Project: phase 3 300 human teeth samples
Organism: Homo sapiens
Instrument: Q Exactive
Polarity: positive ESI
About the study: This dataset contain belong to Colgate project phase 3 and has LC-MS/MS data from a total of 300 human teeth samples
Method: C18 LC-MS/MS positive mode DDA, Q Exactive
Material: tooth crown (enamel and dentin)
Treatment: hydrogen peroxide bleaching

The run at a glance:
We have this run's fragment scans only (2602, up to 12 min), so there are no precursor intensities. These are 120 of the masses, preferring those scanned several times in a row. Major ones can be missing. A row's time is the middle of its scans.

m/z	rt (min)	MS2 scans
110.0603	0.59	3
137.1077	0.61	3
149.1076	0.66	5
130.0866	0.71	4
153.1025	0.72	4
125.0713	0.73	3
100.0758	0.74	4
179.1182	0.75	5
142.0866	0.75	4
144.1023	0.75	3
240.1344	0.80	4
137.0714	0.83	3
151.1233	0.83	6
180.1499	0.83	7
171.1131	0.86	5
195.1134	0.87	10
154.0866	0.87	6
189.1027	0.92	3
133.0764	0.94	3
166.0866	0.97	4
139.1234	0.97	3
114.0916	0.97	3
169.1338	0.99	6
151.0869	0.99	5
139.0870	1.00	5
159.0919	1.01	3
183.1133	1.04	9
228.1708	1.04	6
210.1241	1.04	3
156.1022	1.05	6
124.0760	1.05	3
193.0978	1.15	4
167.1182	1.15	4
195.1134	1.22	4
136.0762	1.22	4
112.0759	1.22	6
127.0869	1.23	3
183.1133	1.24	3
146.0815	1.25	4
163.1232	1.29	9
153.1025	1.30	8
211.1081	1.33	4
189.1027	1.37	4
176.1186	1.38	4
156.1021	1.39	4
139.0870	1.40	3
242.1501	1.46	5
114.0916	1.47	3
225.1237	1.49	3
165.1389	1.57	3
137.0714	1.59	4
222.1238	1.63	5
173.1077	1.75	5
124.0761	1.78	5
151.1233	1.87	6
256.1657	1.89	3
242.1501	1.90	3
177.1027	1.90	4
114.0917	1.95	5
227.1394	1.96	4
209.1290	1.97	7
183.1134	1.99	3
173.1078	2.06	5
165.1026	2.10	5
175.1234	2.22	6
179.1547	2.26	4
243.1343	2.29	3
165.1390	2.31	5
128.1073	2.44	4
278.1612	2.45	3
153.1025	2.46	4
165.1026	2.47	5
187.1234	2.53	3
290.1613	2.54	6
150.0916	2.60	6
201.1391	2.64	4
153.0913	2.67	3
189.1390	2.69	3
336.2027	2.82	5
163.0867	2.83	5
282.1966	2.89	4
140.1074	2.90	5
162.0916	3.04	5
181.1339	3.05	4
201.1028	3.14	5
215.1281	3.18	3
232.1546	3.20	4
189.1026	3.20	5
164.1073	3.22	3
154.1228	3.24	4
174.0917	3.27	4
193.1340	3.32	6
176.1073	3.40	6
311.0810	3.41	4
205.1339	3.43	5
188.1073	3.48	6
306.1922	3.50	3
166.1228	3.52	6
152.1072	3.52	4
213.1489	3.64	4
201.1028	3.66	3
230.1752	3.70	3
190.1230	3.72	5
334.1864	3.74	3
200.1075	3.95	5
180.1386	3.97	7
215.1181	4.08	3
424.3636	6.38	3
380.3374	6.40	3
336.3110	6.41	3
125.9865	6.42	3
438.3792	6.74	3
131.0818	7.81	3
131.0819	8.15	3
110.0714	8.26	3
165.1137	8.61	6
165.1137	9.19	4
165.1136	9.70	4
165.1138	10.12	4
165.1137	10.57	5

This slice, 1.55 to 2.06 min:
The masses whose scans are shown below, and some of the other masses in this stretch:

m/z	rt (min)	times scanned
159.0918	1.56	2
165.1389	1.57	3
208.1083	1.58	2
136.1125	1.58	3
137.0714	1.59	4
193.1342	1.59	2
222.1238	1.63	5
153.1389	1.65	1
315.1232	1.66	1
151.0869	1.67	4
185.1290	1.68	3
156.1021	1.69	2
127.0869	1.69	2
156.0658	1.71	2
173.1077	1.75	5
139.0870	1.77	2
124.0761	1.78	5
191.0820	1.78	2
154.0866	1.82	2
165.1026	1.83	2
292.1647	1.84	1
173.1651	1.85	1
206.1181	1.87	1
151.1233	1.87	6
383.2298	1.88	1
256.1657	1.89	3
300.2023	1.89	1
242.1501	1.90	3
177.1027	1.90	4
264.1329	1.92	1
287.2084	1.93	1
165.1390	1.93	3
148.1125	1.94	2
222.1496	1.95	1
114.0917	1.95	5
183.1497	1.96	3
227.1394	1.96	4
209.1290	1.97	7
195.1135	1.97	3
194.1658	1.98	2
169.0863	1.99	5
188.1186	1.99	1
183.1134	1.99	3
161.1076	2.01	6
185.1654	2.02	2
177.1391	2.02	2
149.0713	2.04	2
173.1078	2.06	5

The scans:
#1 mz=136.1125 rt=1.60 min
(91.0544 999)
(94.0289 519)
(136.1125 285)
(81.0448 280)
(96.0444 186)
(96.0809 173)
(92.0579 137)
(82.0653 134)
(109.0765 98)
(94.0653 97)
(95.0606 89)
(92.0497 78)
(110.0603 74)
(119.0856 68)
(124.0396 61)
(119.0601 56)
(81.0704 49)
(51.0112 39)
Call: Composition C9H14N+; not identified further.
Peak formulas, by exact mass: m/z 81.0704 C6H9+ (loss of C3H5N); m/z 82.0653 C5H8N+ (loss of C4H6); m/z 91.0544 C7H7+ (loss of C2H7N); m/z 92.0497 C6H6N+ (loss of C3H8); m/z 94.0653 C6H8N+ (loss of C3H6); m/z 96.0809 C6H10N+ (loss of C3H4); m/z 119.0856 C9H11+ (loss of NH3); m/z 136.1125 C9H14N+ (precursor)

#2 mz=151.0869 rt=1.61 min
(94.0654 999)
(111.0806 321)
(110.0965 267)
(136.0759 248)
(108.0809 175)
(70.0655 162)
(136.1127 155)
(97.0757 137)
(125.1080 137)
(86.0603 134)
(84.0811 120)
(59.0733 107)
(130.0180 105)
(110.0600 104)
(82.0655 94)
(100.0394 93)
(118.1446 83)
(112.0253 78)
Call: C8H11N2O+; most likely C8H10N2O as [M+H]+. No structure assigned.
Peak formulas, by exact mass: m/z 70.0655 C4H8N+ (loss of C4H3NO); m/z 82.0655 C5H8N+ (loss of C3H3NO); m/z 84.0811 C5H10N+ (loss of C3HNO); m/z 86.0603 C4H8NO+ (loss of C4H3N); m/z 94.0654 C6H8N+ (loss of C2H3NO); m/z 97.0757 C5H9N2+ (loss of C3H2O); m/z 108.0809 C7H10N+ (loss of HNCO); m/z 110.0600 C6H8NO+ (loss of C2H3N); m/z 111.0806 C7H11O+ (loss of CN2)
Chance of each structure for C8H10N2O [M+H]+: Defenuron, CNC(=O)Nc1ccccc1 22%; 2-Aminoacetanilide, NCC(=O)Nc1ccccc1 9%; 7-methyl-3,4-dihydro-2H-pyrrolo[1,2-c]pyrimidin-1-one, Cc1ccc2n1C(=O)NCC2 9%; not listed 60%

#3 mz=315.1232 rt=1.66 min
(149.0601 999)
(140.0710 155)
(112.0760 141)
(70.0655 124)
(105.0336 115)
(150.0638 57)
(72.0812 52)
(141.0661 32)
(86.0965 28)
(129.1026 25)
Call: Small ions: 140.0710 C7H10NO2+, 112.0760 C6H10NO+, 72.0812 C4H10N+, 70.0655 C4H8N+.

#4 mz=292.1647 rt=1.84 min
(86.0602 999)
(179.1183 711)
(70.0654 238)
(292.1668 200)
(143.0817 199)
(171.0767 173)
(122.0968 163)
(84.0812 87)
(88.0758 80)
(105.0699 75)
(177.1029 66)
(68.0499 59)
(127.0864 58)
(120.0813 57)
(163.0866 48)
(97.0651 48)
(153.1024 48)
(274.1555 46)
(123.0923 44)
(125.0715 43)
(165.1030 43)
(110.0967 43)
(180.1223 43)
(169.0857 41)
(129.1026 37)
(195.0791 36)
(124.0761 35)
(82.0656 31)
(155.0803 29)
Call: Small ions: 171.0767 C7H11N2O3+, 143.0817 C6H11N2O2+, 122.0968 C8H12N+, 120.0813 C8H10N+, 105.0699 C8H9+, 88.0758 C4H10NO+, 86.0602 C4H8NO+, 84.0812 C5H10N+, 70.0654 C4H8N+, 68.0499 C4H6N+. Often a marker: 70.0654 (proline immonium); isomers are possible.

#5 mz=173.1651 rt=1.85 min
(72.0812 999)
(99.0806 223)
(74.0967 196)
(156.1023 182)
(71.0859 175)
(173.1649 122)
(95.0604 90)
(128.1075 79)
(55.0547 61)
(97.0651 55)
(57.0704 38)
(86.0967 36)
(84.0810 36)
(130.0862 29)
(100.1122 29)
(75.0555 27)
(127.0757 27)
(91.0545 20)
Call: C9H21N2O+; most likely C9H20N2O as [M+H]+. No structure assigned.
Peak formulas, by exact mass: m/z 55.0547 C4H7+; m/z 71.0859 C5H11+; m/z 72.0812 C4H10N+; m/z 74.0967 C4H12N+ (loss of C5H9NO); m/z 99.0806 C6H11O+ (loss of C3H10N2); m/z 128.1075 C7H14NO+ (loss of C2H7N); m/z 173.1649 C9H21N2O+ (precursor)

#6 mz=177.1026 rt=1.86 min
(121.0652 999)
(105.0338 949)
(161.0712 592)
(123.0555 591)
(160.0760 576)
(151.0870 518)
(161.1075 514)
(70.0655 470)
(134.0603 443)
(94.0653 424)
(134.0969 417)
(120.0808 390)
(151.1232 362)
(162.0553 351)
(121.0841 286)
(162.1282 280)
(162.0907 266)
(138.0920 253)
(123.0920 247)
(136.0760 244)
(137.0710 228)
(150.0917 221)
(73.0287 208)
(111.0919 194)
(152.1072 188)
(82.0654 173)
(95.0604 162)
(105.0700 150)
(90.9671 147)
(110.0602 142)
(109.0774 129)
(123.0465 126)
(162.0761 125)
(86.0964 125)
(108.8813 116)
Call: Tentative composition C10H13N2O+.
Peak formulas, by exact mass: m/z 70.0655 C4H8N+; m/z 82.0654 C5H8N+ (loss of C5H5NO); m/z 94.0653 C6H8N+ (loss of C4H5NO); m/z 95.0604 C5H7N2+ (loss of C5H6O); m/z 105.0338 C7H5O+ (loss of C3H8N2); m/z 105.0700 C8H9+ (loss of C2H4N2O); m/z 110.0602 C6H8NO+ (loss of C4H5N); m/z 111.0919 C6H11N2+ (loss of C4H2O); m/z 120.0808 C8H10N+ (loss of C2H3NO); m/z 121.0652 C8H9O+ (loss of C2H4N2); m/z 123.0555 C6H7N2O+ (loss of C4H6); m/z 123.0920 C7H11N2+ (loss of C3H2O); m/z 134.0603 C8H8NO+ (loss of C2H5N); m/z 134.0969 C9H12N+ (loss of HNCO); m/z 136.0760 C8H10NO+ (loss of C2H3N); m/z 137.0710 C7H9N2O+ (loss of C3H4); m/z 138.0920 C8H12NO+ (loss of C2HN); m/z 150.0917 C9H12NO+ (loss of HCN); m/z 151.0870 C8H11N2O+ (loss of C2H2); m/z 160.0760 C10H10NO+ (loss of NH3); m/z 161.0712 C9H9N2O+ (loss of CH4)

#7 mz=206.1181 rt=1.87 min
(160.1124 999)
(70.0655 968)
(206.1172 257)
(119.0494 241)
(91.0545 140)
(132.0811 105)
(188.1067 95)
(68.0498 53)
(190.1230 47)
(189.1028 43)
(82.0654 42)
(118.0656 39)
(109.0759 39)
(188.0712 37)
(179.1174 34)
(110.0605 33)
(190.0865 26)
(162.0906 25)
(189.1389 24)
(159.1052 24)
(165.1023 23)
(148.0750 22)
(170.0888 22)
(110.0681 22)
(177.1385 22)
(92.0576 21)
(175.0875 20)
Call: C12H16NO2+; most likely C12H15NO2 as [M+H]+. No structure assigned.
Peak formulas, by exact mass: m/z 68.0498 C4H6N+; m/z 70.0655 C4H8N+; m/z 82.0654 C5H8N+; m/z 91.0545 C7H7+; m/z 119.0494 C8H7O+ (loss of C4H9NO); m/z 132.0811 C9H10N+ (loss of C3H6O2); m/z 160.1124 C11H14N+ (loss of CH2O2); m/z 188.1067 C12H14NO+ (loss of H2O); m/z 206.1172 C12H16NO2+ (precursor)
Chance of each structure for C12H15NO2 [M+H]+: (3-methylphenyl) pyrrolidine-2-carboxylate, Cc1cccc(OC(=O)C2CCCN2)c1 5%; O=C(C1CCCN1)C(O)c1ccccc1 (in silico) 5%; not listed 90%

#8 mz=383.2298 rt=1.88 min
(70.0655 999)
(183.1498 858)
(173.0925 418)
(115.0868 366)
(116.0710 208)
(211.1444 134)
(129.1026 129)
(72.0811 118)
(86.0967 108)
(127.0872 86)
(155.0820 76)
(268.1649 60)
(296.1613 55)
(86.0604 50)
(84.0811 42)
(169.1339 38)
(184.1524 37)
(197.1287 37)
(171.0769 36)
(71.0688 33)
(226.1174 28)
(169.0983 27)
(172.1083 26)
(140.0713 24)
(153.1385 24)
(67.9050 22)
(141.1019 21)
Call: C18H31N4O5+; most likely C18H30N4O5 as [M+H]+. No structure assigned.
Peak formulas, by exact mass: m/z 70.0655 C4H8N+; m/z 72.0811 C4H10N+; m/z 84.0811 C5H10N+; m/z 86.0604 C4H8NO+; m/z 86.0967 C5H12N+; m/z 115.0868 C5H11N2O+; m/z 116.0710 C5H10NO2+; m/z 127.0872 C6H11N2O+; m/z 129.1026 C6H13N2O+; m/z 155.0820 C7H11N2O2+; m/z 173.0925 C7H13N2O3+; m/z 183.1498 C10H19N2O+; m/z 211.1444 C11H19N2O2+; m/z 296.1613 C14H22N3O4+ (loss of C4H9NO)
Chance of each structure for C18H30N4O5 [M+H]+: CCC(C)C(NC(=O)C1CCCN1)C(=O)NCC(=O)N1CCCC1C(=O)O (in silico) 7%; CC(C)CC(NC(=O)C1CCCN1)C(=O)NCC(=O)N1CCCC1C(=O)O (in silico) 6%; not listed 87%

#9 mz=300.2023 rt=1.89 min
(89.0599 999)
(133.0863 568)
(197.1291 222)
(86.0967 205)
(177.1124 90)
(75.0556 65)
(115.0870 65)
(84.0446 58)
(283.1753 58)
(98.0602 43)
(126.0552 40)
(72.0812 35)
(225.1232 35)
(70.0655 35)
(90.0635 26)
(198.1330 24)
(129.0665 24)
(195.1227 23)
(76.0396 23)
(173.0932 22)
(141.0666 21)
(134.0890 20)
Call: Composition C12H30NO7+; not identified further.
Peak formulas, by exact mass: m/z 89.0599 C4H9O2+; m/z 133.0863 C6H13O3+; m/z 283.1753 C12H27O7+ (loss of NH3)

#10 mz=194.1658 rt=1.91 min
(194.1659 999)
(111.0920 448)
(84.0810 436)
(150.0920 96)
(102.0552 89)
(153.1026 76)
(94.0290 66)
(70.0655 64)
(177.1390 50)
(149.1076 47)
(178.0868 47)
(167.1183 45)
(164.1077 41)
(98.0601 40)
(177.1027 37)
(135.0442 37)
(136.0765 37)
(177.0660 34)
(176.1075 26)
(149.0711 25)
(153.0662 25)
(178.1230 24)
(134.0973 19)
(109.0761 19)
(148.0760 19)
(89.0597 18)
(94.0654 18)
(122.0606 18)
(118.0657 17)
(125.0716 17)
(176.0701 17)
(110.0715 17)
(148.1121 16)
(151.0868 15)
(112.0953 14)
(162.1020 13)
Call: Tentative composition C11H20N3+.
Peak formulas, by exact mass: m/z 70.0655 C4H8N+; m/z 84.0810 C5H10N+; m/z 109.0761 C6H9N2+ (loss of C5H11N); m/z 111.0920 C6H11N2+ (loss of C5H9N); m/z 134.0973 C9H12N+ (loss of C2H8N2); m/z 149.1076 C9H13N2+ (loss of C2H7N); m/z 177.1390 C11H17N2+ (loss of NH3); m/z 194.1659 C11H20N3+ (precursor)

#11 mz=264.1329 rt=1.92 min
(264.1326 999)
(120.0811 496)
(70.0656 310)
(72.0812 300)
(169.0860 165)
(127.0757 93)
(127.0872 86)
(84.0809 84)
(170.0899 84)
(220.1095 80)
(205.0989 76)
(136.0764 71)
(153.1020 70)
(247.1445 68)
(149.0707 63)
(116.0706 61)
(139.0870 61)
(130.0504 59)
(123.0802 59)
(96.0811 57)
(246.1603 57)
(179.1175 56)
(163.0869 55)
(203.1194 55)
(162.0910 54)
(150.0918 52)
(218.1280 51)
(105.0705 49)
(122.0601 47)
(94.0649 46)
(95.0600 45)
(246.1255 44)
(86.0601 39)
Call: Losses from the precursor: CH2O2 to 218.1280. Small ions: 150.0918 C9H12NO+, 139.0870 C7H11N2O+, 136.0764 C8H10NO+, 130.0504 C5H8NO3+, 127.0872 C6H11N2O+, 127.0757 C7H11O2+, 122.0601 C7H8NO+, 120.0811 C8H10N+, 116.0706 C5H10NO2+, 105.0705 C8H9+, 96.0811 C6H10N+, 95.0600 C5H7N2+, 94.0649 C6H8N+, 86.0601 C4H8NO+, 84.0809 C5H10N+, 72.0812 C4H10N+, 70.0656 C4H8N+. Often a marker: 120.0811 (phenylalanine immonium), 84.0809 (lysine or pipecolate immonium), 70.0656 (proline immonium); isomers are possible.

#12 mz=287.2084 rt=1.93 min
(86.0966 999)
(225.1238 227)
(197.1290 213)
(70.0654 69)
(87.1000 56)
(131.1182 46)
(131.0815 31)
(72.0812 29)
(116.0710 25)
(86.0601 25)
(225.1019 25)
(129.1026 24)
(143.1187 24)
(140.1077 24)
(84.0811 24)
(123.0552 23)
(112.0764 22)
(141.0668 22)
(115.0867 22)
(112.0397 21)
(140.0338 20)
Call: Small ions: 86.0966 C5H12N+, 70.0654 C4H8N+. Often a marker: 86.0966 (leucine or isoleucine immonium); isomers are possible. Formula candidates: C13H27N4O3+, score 0.17.

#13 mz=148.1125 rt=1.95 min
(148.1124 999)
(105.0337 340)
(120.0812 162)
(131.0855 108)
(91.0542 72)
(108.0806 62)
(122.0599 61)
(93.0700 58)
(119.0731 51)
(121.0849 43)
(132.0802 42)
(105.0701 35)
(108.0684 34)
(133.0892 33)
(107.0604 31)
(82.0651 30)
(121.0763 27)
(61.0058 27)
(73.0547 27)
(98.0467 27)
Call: Composition C10H14N+; not identified further.
Peak formulas, by exact mass: m/z 82.0651 C5H8N+ (loss of C5H6); m/z 91.0542 C7H7+ (loss of C3H7N); m/z 93.0700 C7H9+ (loss of C3H5N); m/z 105.0701 C8H9+ (loss of C2H5N); m/z 108.0806 C7H10N+ (loss of C3H4); m/z 119.0731 C8H9N+•; m/z 120.0812 C8H10N+ (loss of C2H4); m/z 131.0855 C10H11+ (loss of NH3); m/z 132.0802 C9H10N+ (loss of CH4); m/z 148.1124 C10H14N+ (precursor)

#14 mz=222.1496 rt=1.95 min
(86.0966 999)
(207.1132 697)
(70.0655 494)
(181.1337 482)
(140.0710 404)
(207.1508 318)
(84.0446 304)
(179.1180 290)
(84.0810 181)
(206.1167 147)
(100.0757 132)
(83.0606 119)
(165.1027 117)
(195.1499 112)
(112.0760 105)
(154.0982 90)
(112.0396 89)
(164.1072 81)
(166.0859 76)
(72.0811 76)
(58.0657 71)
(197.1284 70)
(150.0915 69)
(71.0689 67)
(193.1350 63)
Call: Composition C13H20NO2+; not identified further. A better scan would help confirm this.
Peak formulas, by exact mass: m/z 58.0657 C3H8N+; m/z 70.0655 C4H8N+; m/z 72.0811 C4H10N+; m/z 84.0446 C4H6NO+; m/z 84.0810 C5H10N+; m/z 86.0966 C5H12N+; m/z 100.0757 C5H10NO+; m/z 112.0396 C5H6NO2+; m/z 112.0760 C6H10NO+; m/z 140.0710 C7H10NO2+ (loss of C6H10); m/z 150.0915 C9H12NO+ (loss of C4H8O); m/z 164.1072 C10H14NO+ (loss of C3H6O); m/z 166.0859 C9H12NO2+ (loss of C4H8)

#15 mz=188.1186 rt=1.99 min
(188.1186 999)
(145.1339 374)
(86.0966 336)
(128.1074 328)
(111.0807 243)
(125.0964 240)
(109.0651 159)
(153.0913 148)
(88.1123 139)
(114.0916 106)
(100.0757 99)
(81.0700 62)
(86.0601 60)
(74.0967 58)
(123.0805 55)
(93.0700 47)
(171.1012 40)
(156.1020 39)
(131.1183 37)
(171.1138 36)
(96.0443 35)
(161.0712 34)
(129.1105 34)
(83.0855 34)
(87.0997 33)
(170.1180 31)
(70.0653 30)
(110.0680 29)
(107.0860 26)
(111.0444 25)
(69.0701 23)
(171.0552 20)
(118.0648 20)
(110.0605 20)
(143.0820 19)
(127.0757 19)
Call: Small ions: 125.0964 C8H13O+, 123.0805 C8H11O+, 118.0648 C8H8N+, 111.0807 C7H11O+, 109.0651 C7H9O+, 107.0860 C8H11+, 93.0700 C7H9+, 88.1123 C5H14N+, 86.0966 C5H12N+, 83.0855 C6H11+, 81.0700 C6H9+, 74.0967 C4H12N+, 70.0653 C4H8N+, 69.0701 C5H9+. Often a marker: 86.0966 (leucine or isoleucine immonium); isomers are possible.

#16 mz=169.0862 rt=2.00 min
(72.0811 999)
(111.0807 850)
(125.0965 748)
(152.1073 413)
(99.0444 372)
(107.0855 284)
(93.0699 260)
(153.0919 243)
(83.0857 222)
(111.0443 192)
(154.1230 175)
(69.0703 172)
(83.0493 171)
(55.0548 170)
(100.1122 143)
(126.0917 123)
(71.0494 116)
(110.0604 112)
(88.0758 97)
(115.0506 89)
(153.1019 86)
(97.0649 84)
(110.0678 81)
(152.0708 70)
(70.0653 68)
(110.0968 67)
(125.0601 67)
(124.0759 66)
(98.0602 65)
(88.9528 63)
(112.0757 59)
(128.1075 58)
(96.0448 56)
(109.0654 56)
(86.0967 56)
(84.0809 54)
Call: Composition C9H13O3+; not identified further.
Peak formulas, by exact mass: m/z 55.0548 C4H7+; m/z 69.0703 C5H9+; m/z 71.0494 C4H7O+ (loss of C5H6O2); m/z 83.0493 C5H7O+ (loss of C4H6O2); m/z 83.0857 C6H11+ (loss of C3H2O3); m/z 93.0699 C7H9+ (loss of C2H4O3); m/z 97.0649 C6H9O+ (loss of C3H4O2); m/z 99.0444 C5H7O2+ (loss of C4H6O); m/z 107.0855 C8H11+ (loss of CH2O3); m/z 109.0654 C7H9O+ (loss of C2H4O2); m/z 111.0443 C6H7O2+ (loss of C3H6O); m/z 111.0807 C7H11O+ (loss of C2H2O2); m/z 125.0601 C7H9O2+ (loss of C2H4O); m/z 125.0965 C8H13O+ (loss of CO2)

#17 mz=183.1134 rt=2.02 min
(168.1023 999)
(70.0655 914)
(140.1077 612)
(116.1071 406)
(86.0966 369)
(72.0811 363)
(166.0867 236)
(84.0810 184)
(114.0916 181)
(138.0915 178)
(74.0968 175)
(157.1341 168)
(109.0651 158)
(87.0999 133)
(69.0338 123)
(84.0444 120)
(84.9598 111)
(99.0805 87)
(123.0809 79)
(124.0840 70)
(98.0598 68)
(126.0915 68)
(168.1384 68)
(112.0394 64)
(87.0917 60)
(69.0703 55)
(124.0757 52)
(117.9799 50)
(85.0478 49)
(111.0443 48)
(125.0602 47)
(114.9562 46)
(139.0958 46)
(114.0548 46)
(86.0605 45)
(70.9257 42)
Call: Composition C9H15N2O2+; not identified further.
Peak formulas, by exact mass: m/z 69.0338 C4H5O+; m/z 69.0703 C5H9+; m/z 70.0655 C4H8N+; m/z 72.0811 C4H10N+; m/z 74.0968 C4H12N+; m/z 84.0444 C4H6NO+ (loss of C5H9NO); m/z 84.0810 C5H10N+ (loss of C4H5NO2); m/z 86.0605 C4H8NO+ (loss of C5H7NO); m/z 86.0966 C5H12N+ (loss of C4H3NO2); m/z 87.0917 C4H11N2+ (loss of C5H4O2); m/z 98.0598 C5H8NO+ (loss of C4H7NO); m/z 99.0805 C6H11O+ (loss of C3H4N2O); m/z 109.0651 C7H9O+ (loss of C2H6N2O); m/z 111.0443 C6H7O2+ (loss of C3H8N2); m/z 112.0394 C5H6NO2+ (loss of C4H9N); m/z 114.0548 C5H8NO2+ (loss of C4H7N); m/z 114.0916 C6H12NO+ (loss of C3H3NO); m/z 116.1071 C6H14NO+ (loss of C3HNO); m/z 123.0809 C8H11O+ (loss of CH4N2O); m/z 124.0757 C7H10NO+ (loss of C2H5NO); m/z 125.0602 C7H9O2+ (loss of C2H6N2); m/z 126.0915 C7H12NO+ (loss of C2H3NO); m/z 138.0915 C8H12NO+ (loss of CH3NO); m/z 140.1077 C8H14NO+ (loss of HNCO); m/z 166.0867 C9H12NO2+ (loss of NH3)

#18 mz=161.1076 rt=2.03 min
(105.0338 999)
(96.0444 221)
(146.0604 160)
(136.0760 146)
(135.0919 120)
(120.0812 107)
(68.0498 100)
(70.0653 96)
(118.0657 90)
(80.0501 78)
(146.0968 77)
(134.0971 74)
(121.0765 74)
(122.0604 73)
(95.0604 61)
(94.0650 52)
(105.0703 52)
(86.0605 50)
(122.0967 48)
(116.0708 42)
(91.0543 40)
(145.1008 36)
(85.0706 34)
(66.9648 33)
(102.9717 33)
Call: Tentative composition C10H13N2+. Much of the strong signal is not assigned to this ion.

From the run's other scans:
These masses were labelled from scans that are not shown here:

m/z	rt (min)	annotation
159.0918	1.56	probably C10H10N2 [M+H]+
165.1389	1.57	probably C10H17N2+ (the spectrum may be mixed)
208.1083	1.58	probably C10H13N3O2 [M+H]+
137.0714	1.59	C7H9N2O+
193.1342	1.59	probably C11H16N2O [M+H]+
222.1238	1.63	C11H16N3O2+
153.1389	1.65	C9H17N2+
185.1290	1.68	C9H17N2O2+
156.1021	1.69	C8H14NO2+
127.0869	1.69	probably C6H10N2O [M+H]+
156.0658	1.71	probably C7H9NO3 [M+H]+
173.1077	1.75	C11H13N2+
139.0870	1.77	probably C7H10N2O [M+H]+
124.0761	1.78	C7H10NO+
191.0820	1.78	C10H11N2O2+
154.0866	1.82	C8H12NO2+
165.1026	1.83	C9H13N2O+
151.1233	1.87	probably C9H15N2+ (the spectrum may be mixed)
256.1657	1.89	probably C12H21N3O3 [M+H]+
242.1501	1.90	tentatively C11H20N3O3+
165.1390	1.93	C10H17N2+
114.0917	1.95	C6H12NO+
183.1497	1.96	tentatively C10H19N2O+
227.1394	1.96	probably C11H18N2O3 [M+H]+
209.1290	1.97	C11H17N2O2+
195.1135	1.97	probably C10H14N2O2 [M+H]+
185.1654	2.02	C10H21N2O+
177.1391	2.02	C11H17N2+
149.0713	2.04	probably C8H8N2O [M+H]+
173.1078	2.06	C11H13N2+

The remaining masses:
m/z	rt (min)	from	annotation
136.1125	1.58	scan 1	C9H14N+
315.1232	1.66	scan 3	unassigned
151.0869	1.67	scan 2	probably C8H10N2O [M+H]+
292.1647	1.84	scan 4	unassigned
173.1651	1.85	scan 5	probably C9H20N2O [M+H]+
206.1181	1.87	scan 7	probably C12H15NO2 [M+H]+
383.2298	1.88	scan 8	probably C18H30N4O5 [M+H]+
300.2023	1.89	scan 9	C12H30NO7+
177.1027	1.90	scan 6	tentatively C10H13N2O+
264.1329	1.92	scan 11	unassigned
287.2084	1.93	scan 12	unassigned
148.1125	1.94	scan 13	C10H14N+
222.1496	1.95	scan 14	probably C13H20NO2+
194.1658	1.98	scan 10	tentatively C11H20N3+
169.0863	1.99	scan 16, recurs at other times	C9H13O3+ (perhaps background, or a peak's tail)
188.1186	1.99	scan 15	unassigned
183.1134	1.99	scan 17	C9H15N2O2+
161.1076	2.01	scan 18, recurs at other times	tentatively C10H13N2+ (the spectrum may be mixed) (perhaps background, or a peak's tail)